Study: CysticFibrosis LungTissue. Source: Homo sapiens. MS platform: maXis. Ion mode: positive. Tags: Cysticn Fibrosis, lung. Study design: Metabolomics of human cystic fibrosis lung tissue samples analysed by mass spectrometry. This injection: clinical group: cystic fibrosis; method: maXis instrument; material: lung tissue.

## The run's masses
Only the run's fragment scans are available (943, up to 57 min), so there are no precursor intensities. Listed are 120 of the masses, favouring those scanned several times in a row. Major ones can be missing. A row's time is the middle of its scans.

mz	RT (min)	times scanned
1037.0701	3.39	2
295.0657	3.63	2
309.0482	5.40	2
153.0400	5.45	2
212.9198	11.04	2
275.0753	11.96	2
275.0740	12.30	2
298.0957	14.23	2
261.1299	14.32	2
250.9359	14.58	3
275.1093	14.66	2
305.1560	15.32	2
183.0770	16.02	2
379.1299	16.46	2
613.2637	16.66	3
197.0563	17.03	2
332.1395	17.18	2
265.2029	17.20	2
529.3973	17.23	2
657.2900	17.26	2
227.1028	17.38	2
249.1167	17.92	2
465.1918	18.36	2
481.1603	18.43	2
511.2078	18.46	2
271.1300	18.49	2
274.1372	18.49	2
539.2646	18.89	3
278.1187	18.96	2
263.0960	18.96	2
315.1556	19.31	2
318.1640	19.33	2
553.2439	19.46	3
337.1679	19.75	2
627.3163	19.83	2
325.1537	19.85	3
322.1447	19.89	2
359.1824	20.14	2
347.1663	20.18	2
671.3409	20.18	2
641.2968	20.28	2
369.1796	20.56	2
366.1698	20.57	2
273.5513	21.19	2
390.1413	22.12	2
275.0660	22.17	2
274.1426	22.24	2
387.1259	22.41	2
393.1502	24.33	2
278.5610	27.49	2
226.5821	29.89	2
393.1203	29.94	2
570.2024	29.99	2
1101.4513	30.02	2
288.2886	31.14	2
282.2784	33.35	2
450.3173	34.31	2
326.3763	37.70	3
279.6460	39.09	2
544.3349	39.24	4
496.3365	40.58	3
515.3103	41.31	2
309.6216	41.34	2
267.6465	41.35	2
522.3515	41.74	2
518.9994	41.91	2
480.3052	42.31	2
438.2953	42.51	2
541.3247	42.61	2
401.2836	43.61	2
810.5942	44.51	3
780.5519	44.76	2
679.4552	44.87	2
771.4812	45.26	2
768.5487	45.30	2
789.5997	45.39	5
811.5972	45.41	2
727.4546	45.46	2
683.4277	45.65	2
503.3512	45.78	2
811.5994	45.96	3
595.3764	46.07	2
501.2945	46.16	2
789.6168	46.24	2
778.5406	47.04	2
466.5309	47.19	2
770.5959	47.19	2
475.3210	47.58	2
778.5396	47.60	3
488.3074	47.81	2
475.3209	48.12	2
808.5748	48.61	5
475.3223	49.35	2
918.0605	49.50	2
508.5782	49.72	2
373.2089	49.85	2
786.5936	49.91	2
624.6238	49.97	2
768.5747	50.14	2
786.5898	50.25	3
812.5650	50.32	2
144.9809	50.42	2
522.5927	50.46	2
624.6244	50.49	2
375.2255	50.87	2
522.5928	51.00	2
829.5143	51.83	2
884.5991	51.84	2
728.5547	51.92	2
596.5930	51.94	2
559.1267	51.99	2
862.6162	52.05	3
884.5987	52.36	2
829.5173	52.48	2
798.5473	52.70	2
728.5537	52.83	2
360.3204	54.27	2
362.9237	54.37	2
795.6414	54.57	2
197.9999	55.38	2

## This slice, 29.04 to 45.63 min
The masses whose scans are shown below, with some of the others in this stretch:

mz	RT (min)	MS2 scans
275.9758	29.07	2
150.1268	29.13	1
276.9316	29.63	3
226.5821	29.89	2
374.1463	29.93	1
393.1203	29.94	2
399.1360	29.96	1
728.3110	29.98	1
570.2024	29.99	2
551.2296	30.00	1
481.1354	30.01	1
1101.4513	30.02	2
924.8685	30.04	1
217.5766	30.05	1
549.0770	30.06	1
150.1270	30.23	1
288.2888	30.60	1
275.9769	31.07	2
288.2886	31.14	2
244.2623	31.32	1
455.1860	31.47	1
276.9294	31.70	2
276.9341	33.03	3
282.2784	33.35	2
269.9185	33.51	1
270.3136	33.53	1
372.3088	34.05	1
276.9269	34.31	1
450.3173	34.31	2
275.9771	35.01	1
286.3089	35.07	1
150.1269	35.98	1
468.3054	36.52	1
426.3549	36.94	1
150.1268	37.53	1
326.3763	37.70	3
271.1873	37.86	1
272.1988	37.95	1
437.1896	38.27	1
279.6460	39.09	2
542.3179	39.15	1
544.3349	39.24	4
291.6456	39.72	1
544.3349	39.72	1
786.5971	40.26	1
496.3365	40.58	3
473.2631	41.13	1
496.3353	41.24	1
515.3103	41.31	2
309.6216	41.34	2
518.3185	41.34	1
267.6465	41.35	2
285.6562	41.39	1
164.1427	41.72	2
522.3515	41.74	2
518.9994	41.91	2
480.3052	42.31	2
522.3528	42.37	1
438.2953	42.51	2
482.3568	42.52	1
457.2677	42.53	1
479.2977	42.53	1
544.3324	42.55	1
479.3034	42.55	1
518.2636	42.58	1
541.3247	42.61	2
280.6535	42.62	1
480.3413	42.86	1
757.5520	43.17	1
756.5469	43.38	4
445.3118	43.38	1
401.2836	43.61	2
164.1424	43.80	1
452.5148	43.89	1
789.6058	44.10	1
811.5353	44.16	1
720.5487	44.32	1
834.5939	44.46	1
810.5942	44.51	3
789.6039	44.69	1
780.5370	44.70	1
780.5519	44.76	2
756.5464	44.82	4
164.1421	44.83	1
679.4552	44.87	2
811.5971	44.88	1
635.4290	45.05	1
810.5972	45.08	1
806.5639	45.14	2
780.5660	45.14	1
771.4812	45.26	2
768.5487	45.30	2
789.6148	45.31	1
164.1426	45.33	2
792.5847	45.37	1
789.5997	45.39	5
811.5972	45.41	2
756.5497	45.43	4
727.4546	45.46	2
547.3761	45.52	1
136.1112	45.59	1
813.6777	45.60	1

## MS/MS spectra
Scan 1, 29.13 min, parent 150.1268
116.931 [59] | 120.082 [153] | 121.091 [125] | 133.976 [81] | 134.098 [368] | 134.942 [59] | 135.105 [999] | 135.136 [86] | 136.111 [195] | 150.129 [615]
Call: Ion formula C10H16N+; adduct and structure open. Estimated probability 1.00. Likely class: Pyridines and derivatives.
Assigned peaks: 150.129 C10H16N+ (precursor) | 134.098 C9H12N+ (loss of CH4) | 120.082 C8H10N+ (loss of C2H6)

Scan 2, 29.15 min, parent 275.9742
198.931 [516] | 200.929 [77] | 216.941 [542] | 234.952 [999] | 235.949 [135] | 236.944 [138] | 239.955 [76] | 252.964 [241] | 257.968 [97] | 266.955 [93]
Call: Likely inorganic or metal-containing ion. Estimated probability 0.80.

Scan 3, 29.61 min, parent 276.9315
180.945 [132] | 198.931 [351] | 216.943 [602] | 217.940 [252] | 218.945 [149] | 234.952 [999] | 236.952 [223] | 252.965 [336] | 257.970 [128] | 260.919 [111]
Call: Likely inorganic or metal-containing ion. Estimated probability 0.80.

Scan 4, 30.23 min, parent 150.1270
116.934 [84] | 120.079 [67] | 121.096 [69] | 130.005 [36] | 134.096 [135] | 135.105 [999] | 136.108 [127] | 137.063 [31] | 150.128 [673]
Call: Ion formula C10H16N+; adduct and structure open. Estimated probability 1.00. Likely class: Pyridines and derivatives.
Assigned peaks: 150.128 C10H16N+ (precursor) | 134.096 C9H12N+ (loss of CH4) | 120.079 C8H10N+ (loss of C2H6)

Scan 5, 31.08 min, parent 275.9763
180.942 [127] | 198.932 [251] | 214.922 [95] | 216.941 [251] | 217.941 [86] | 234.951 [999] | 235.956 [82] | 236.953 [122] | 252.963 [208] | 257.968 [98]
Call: Likely inorganic or metal-containing ion. Estimated probability 0.80.

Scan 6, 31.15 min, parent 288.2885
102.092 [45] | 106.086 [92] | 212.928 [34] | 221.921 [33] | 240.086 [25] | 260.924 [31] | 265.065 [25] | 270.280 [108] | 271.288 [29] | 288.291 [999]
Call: Tentative composition C17H38NO2+.

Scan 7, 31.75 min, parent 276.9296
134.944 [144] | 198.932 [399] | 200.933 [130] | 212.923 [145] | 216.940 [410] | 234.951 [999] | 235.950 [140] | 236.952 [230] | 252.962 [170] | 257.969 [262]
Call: Likely inorganic or metal-containing ion. Estimated probability 0.80.

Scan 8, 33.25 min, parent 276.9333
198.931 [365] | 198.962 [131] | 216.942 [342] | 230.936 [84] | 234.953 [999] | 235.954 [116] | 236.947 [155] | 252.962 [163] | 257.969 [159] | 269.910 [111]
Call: Likely inorganic or metal-containing ion. Estimated probability 0.80.

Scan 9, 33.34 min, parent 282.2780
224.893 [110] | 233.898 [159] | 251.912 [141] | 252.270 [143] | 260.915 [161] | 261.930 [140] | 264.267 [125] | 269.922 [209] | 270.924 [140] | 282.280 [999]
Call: Tentative composition C18H36NO+.

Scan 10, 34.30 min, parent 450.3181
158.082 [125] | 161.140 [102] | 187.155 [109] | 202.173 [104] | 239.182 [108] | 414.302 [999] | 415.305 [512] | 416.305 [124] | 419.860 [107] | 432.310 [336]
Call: Glycoursodeoxycholic acid, CC(CCC(=O)NCC(=O)O)C1CCC2C3C(O)CC4CC(O)CCC4(C)C3CCC12C or a close isomer (C26H43NO5, [M+H]+). Estimated probability 0.96. Likely class: Steroids and steroid derivatives.
Assigned peaks: 432.310 C26H42NO4+ (loss of H2O) | 414.302 C26H40NO3+ (loss of 2 H2O) | 239.182 C18H23+ | 158.082 C7H12NO3+

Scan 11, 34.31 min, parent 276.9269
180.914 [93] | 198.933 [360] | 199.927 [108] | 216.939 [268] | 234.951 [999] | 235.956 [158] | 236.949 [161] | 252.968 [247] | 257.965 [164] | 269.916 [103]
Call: Likely inorganic or metal-containing ion. Estimated probability 0.80.

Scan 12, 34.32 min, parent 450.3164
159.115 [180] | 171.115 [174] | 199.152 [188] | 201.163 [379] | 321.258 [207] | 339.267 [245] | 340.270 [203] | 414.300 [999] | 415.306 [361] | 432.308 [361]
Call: Likely glycodeoxycholic acid, CC(CCC(=O)NCC(=O)O)C1CCC2C3CCC4CC(O)CCC4(C)C3CC(O)C12C or a close isomer (C26H43NO5, [M+H]+). Estimated probability 0.88. Likely class: Steroids and steroid derivatives.
Assigned peaks: 432.308 C26H42NO4+ (loss of H2O) | 414.300 C26H40NO3+ (loss of 2 H2O) | 339.267 C24H35O+ | 321.258 C24H33+ | 201.163 C15H21+ | 171.115 C13H15+ | 159.115 C12H15+
Structure candidates for C26H43NO5 [M+H]+, most likely first: 0.36 glycodeoxycholic acid, CC(CCC(=O)NCC(=O)O)C1CCC2C3CCC4CC(O)CCC4(C)C3CC(O)C12C | 0.64 none of these

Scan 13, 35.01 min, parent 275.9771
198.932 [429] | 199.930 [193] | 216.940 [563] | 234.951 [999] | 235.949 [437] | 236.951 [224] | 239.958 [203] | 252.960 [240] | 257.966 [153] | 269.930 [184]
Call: Likely inorganic or metal-containing ion. Estimated probability 0.80.

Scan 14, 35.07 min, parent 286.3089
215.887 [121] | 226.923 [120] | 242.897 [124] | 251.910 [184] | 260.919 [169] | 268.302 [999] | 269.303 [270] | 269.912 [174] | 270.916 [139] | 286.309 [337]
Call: Tentatively the lipid SPB 18:0;O (C18H39NO, [M+H]+). Some main peaks are unassigned, so the spectrum may be mixed.

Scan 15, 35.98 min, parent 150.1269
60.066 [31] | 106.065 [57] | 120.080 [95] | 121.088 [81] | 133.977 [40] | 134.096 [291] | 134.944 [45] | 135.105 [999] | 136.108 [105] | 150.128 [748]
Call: Ion formula C10H16N+; adduct and structure open. Estimated probability 1.00. Likely class: Pyridines and derivatives.
Assigned peaks: 150.128 C10H16N+ (precursor) | 134.096 C9H12N+ (loss of CH4) | 120.080 C8H10N+ (loss of C2H6) | 106.065 C7H8N+ (loss of C3H8)

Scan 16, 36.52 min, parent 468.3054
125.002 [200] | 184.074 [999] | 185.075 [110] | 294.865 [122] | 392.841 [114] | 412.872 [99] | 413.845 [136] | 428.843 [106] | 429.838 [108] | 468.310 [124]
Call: Tentative composition C22H47NO7P+. Estimated probability 0.64. Likely class: Glycerophospholipids.
Assigned peaks: 468.310 C22H47NO7P+ (precursor) | 184.074 C5H15NO4P+

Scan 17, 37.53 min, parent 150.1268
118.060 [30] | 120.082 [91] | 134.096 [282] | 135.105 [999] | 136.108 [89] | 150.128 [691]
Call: Ion formula C10H16N+; adduct and structure open. Estimated probability 1.00. Likely class: Pyridines and derivatives.
Assigned peaks: 150.128 C10H16N+ (precursor) | 134.096 C9H12N+ (loss of CH4) | 120.082 C8H10N+ (loss of C2H6)

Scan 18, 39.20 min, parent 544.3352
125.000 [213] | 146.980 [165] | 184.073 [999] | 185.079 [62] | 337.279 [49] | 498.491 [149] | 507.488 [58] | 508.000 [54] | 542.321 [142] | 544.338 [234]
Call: Tentative composition C28H51NO7P+. A better scan would help confirm this. Estimated probability 0.79.
Assigned peaks: 544.338 C28H51NO7P+ (precursor) | 185.079 C9H13O4+ | 184.073 C5H15NO4P+ | 125.000 C2H6O4P+

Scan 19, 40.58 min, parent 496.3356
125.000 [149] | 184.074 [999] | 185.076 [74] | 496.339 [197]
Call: Ion formula C24H51NO7P+; adduct and structure open. Estimated probability 0.99. Likely class: Glycerophospholipids.
Assigned peaks: 496.339 C24H51NO7P+ (precursor) | 125.000 C2H6O4P+

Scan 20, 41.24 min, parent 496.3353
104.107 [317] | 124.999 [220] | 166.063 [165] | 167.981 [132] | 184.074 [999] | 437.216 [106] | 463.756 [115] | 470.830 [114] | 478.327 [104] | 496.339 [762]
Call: Tentative composition C24H51NO7P+. Estimated probability 0.84. Likely class: Glycerophospholipids.
Assigned peaks: 496.339 C24H51NO7P+ (precursor) | 478.327 C24H49NO6P+ (loss of H2O) | 166.063 C5H13NO3P+ | 124.999 C2H6O4P+ | 104.107 C5H14NO+

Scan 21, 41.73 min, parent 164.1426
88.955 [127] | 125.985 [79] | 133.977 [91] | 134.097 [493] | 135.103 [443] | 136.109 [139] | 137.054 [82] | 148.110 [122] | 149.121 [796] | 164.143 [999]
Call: C11H18N+; most likely C11H17N as [M+H]+. No structure assigned. Estimated probability 0.93.
Assigned peaks: 164.143 C11H18N+ (precursor) | 134.097 C9H12N+ (loss of C2H6)

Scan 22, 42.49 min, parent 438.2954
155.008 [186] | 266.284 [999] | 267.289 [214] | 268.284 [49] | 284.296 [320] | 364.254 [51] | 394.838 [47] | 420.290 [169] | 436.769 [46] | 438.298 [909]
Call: C21H45NO6P+; most likely C21H44NO6P as [M+H]+. No structure assigned. Estimated probability 0.94. Likely class: Glycerophospholipids.
Assigned peaks: 438.298 C21H45NO6P+ (precursor) | 420.290 C21H43NO5P+ (loss of H2O) | 284.296 C18H38NO+ (loss of C3H7O5P) | 266.284 C18H36N+ (loss of C3H9O6P)

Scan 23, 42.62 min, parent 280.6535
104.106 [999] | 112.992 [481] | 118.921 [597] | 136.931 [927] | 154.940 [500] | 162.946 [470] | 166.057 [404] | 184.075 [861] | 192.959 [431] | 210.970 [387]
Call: Likely inorganic or metal-containing ion. Estimated probability 0.80.

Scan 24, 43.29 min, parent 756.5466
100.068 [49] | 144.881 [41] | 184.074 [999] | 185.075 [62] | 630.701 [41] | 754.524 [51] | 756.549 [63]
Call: C42H79NO8P+; most likely C42H78NO8P as [M+H]+. No structure assigned. Estimated probability 0.97. Likely class: Glycerophospholipids.

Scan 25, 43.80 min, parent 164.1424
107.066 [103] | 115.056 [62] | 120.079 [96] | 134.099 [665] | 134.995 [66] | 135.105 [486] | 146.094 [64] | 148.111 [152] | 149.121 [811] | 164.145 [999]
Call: C11H18N+; most likely C11H17N as [M+H]+. No structure assigned. Estimated probability 0.95.
Assigned peaks: 164.145 C11H18N+ (precursor) | 148.111 C10H14N+ (loss of CH4) | 120.079 C8H10N+ (loss of C3H8)

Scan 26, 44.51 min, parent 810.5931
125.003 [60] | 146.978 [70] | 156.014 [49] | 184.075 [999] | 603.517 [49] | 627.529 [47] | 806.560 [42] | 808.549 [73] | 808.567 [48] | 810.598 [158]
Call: C46H85NO8P+; most likely C46H84NO8P as [M+H]+. No structure assigned. Estimated probability 1.00. Likely class: Glycerophospholipids.

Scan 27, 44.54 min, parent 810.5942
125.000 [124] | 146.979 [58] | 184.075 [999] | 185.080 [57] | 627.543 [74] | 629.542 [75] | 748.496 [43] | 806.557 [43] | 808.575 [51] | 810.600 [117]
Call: C46H85NO8P+; most likely C46H84NO8P as [M+H]+. No structure assigned. A better scan would help confirm this. Estimated probability 0.91.
Assigned peaks: 810.600 C46H85NO8P+ (precursor) | 125.000 C2H6O4P+

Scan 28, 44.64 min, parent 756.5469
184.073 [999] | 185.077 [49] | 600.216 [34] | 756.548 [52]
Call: C42H79NO8P+; most likely C42H78NO8P as [M+H]+. No structure assigned. Estimated probability 0.96. Likely class: Glycerophospholipids.
Assigned peaks: 756.548 C42H79NO8P+ (precursor) | 184.073 C5H15NO4P+

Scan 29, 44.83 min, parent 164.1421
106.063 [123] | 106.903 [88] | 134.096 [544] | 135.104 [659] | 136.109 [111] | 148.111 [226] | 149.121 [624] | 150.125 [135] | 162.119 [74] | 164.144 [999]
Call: C11H18N+; most likely C11H17N as [M+H]+. No structure assigned. Estimated probability 0.95.
Assigned peaks: 164.144 C11H18N+ (precursor) | 148.111 C10H14N+ (loss of CH4) | 134.096 C9H12N+ (loss of C2H6)

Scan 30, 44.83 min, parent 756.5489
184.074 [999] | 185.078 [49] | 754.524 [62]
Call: C42H79NO8P+; most likely C42H78NO8P as [M+H]+. No structure assigned. Estimated probability 0.98. Likely class: Glycerophospholipids.
Assigned peaks: 184.074 C5H15NO4P+

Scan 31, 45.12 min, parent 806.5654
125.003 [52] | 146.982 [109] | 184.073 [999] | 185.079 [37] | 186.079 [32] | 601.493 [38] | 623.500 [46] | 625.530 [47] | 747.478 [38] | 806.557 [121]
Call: C46H81NO8P+; most likely C46H80NO8P as [M+H]+. No structure assigned. Estimated probability 0.86. Likely class: Glycerophospholipids. A better scan would help confirm this.
Assigned peaks: 184.073 C5H15NO4P+

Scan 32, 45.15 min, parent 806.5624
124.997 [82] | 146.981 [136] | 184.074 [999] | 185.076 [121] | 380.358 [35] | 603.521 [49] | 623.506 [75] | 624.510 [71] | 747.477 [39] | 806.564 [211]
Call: C46H81NO8P+; most likely C46H80NO8P as [M+H]+. No structure assigned. Estimated probability 0.91. Likely class: Glycerophospholipids.
Assigned peaks: 806.564 C46H81NO8P+ (precursor) | 184.074 C5H15NO4P+

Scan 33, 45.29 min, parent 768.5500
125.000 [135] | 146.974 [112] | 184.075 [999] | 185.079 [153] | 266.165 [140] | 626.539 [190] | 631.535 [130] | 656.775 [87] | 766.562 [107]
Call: C43H79NO8P+; most likely C43H78NO8P as [M+H]+. No structure assigned. Estimated probability 0.95. Likely class: Glycerophospholipids.
Assigned peaks: 631.535 C40H71O5+ (loss of C3H8NO3P) | 125.000 C2H6O4P+

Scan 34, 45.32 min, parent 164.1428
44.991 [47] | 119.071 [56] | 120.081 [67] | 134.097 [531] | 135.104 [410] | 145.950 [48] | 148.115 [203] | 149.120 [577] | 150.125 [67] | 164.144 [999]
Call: C11H18N+; most likely C11H17N as [M+H]+. No structure assigned. Estimated probability 0.95.
Assigned peaks: 164.144 C11H18N+ (precursor) | 134.097 C9H12N+ (loss of C2H6) | 120.081 C8H10N+ (loss of C3H8)

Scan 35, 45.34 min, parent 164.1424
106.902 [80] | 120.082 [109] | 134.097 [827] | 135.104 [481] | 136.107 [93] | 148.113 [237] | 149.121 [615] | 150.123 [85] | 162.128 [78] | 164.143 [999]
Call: C11H18N+; most likely C11H17N as [M+H]+. No structure assigned. Estimated probability 0.98. Likely class: Pyridines and derivatives.
Assigned peaks: 164.143 C11H18N+ (precursor) | 148.113 C10H14N+ (loss of CH4) | 134.097 C9H12N+ (loss of C2H6) | 120.082 C8H10N+ (loss of C3H8)

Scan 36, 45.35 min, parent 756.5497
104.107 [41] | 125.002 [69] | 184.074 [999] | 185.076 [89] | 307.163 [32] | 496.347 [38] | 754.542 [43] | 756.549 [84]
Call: C42H79NO8P+; most likely C42H78NO8P as [M+H]+. No structure assigned. Estimated probability 0.96. Likely class: Glycerophospholipids.
Assigned peaks: 104.107 C5H14NO+

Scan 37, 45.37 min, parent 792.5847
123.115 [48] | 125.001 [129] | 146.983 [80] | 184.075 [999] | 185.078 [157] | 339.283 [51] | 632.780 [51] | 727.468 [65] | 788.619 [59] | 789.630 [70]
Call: C46H83NO7P+; most likely C46H84NO8P as [M+H-H2O]+. No structure assigned. Estimated probability 0.84. Likely class: Glycerophospholipids.
Assigned peaks: 146.983 C4H4O4P+ | 125.001 C2H6O4P+ | 123.115 C9H15+

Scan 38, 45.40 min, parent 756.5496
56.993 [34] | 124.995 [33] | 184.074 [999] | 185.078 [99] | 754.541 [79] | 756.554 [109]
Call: C42H79NO8P+; most likely C42H78NO8P as [M+H]+. No structure assigned. Estimated probability 0.98. Likely class: Glycerophospholipids.

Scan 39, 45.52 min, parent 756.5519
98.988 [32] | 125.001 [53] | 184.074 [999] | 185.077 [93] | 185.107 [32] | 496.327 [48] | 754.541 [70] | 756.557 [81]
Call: C42H79NO8P+; most likely C42H78NO8P as [M+H]+. No structure assigned. Estimated probability 0.97. Likely class: Glycerophospholipids.
Assigned peaks: 756.557 C42H79NO8P+ (precursor) | 125.001 C2H6O4P+

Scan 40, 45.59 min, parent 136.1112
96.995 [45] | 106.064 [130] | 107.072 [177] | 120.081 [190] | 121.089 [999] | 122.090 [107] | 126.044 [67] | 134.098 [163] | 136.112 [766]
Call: Ion formula C9H14N+; adduct and structure open. Estimated probability 1.00. Likely class: Pyridines and derivatives.
Assigned peaks: 136.112 C9H14N+ (precursor) | 120.081 C8H10N+ (loss of CH4) | 106.064 C7H8N+ (loss of C2H6)

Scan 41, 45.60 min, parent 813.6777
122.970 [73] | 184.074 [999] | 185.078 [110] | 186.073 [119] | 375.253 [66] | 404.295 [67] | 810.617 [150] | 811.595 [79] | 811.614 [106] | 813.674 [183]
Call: C47H94N2O6P+; most likely C47H93N2O6P as [M+H]+. No structure assigned. Estimated probability 0.89. Likely class: Sphingolipids.

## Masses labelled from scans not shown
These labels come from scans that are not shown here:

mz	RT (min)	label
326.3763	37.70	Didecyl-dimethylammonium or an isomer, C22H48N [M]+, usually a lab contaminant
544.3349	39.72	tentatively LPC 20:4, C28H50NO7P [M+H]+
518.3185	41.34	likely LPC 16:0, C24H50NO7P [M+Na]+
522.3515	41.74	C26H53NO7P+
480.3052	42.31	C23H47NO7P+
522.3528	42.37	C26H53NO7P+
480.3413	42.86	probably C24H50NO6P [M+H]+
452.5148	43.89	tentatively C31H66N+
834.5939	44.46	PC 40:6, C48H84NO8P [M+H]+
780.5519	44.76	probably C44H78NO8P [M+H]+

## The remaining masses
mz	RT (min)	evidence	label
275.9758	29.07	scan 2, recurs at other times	probably an inorganic or metal-containing ion (perhaps background, or a peak's tail)
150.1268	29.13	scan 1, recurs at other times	C10H16N+ (perhaps background, or a peak's tail)
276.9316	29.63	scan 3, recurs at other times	probably an inorganic or metal-containing ion (perhaps background, or a peak's tail)
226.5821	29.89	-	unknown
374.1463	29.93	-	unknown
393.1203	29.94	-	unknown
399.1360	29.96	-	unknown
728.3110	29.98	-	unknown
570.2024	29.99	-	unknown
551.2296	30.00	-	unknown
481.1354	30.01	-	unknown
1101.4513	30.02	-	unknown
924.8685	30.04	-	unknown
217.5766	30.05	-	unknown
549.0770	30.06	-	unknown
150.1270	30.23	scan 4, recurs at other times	C10H16N+ (perhaps background, or a peak's tail)
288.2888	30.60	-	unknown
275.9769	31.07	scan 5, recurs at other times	probably an inorganic or metal-containing ion (perhaps background, or a peak's tail)
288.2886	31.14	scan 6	tentatively C17H38NO2+
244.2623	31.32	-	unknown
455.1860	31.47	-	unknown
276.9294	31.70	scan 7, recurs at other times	probably an inorganic or metal-containing ion (perhaps background, or a peak's tail)
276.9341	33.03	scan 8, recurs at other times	probably an inorganic or metal-containing ion (perhaps background, or a peak's tail)
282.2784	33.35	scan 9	tentatively C18H36NO+
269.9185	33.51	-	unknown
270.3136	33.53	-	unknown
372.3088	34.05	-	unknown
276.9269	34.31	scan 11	probably an inorganic or metal-containing ion
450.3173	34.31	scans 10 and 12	Glycoursodeoxycholic acid or an isomer, C26H43NO5 [M+H]+
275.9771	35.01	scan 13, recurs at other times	probably an inorganic or metal-containing ion (perhaps background, or a peak's tail)
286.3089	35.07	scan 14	tentatively SPB 18:0;O, C18H39NO [M+H]+ (the spectrum may be mixed)
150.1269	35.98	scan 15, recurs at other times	C10H16N+ (perhaps background, or a peak's tail)
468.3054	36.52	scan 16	tentatively C22H47NO7P+
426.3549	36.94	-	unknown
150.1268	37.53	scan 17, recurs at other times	C10H16N+ (perhaps background, or a peak's tail)
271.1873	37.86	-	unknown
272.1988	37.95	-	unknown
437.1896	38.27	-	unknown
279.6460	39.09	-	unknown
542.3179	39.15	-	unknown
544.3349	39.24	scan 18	tentatively C28H51NO7P+
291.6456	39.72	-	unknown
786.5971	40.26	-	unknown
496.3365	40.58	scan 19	C24H51NO7P+
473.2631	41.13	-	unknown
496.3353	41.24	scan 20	tentatively C24H51NO7P+
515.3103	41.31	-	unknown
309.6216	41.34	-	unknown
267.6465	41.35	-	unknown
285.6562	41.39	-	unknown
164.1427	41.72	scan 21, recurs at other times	probably C11H17N [M+H]+ (perhaps background, or a peak's tail)
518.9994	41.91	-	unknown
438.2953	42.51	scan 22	probably C21H44NO6P [M+H]+
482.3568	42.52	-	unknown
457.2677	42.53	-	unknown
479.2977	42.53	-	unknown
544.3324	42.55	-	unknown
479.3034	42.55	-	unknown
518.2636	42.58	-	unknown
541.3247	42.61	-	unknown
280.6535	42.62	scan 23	probably an inorganic or metal-containing ion
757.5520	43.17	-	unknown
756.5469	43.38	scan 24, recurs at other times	probably C42H78NO8P [M+H]+ (perhaps background, or a peak's tail)
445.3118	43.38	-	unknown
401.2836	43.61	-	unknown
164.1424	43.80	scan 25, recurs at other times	probably C11H17N [M+H]+ (perhaps background, or a peak's tail)
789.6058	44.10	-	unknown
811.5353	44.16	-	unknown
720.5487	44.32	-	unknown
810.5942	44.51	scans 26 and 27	probably C46H84NO8P [M+H]+
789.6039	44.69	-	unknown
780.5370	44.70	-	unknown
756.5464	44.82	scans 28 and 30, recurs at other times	probably C42H78NO8P [M+H]+ (perhaps background, or a peak's tail)
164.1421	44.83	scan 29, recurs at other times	probably C11H17N [M+H]+ (perhaps background, or a peak's tail)
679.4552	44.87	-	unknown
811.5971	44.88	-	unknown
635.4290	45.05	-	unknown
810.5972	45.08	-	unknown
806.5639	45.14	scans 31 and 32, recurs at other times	probably C46H80NO8P [M+H]+ (perhaps background, or a peak's tail)
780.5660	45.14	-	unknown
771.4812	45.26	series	probably an ethoxylated polymer, in a series with steps of C2H4O
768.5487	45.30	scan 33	probably C43H78NO8P [M+H]+
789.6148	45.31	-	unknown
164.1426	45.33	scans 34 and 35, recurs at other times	probably C11H17N [M+H]+ (perhaps background, or a peak's tail)
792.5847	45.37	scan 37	probably C46H84NO8P [M+H-H2O]+
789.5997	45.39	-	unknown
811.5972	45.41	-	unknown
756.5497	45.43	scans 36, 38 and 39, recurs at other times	probably C42H78NO8P [M+H]+ (perhaps background, or a peak's tail)
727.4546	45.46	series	probably an ethoxylated polymer, in a series with steps of C2H4O
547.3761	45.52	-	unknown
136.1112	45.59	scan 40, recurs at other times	C9H14N+ (perhaps background, or a peak's tail)
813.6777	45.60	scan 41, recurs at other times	probably C47H93N2O6P [M+H]+ (perhaps background, or a peak's tail)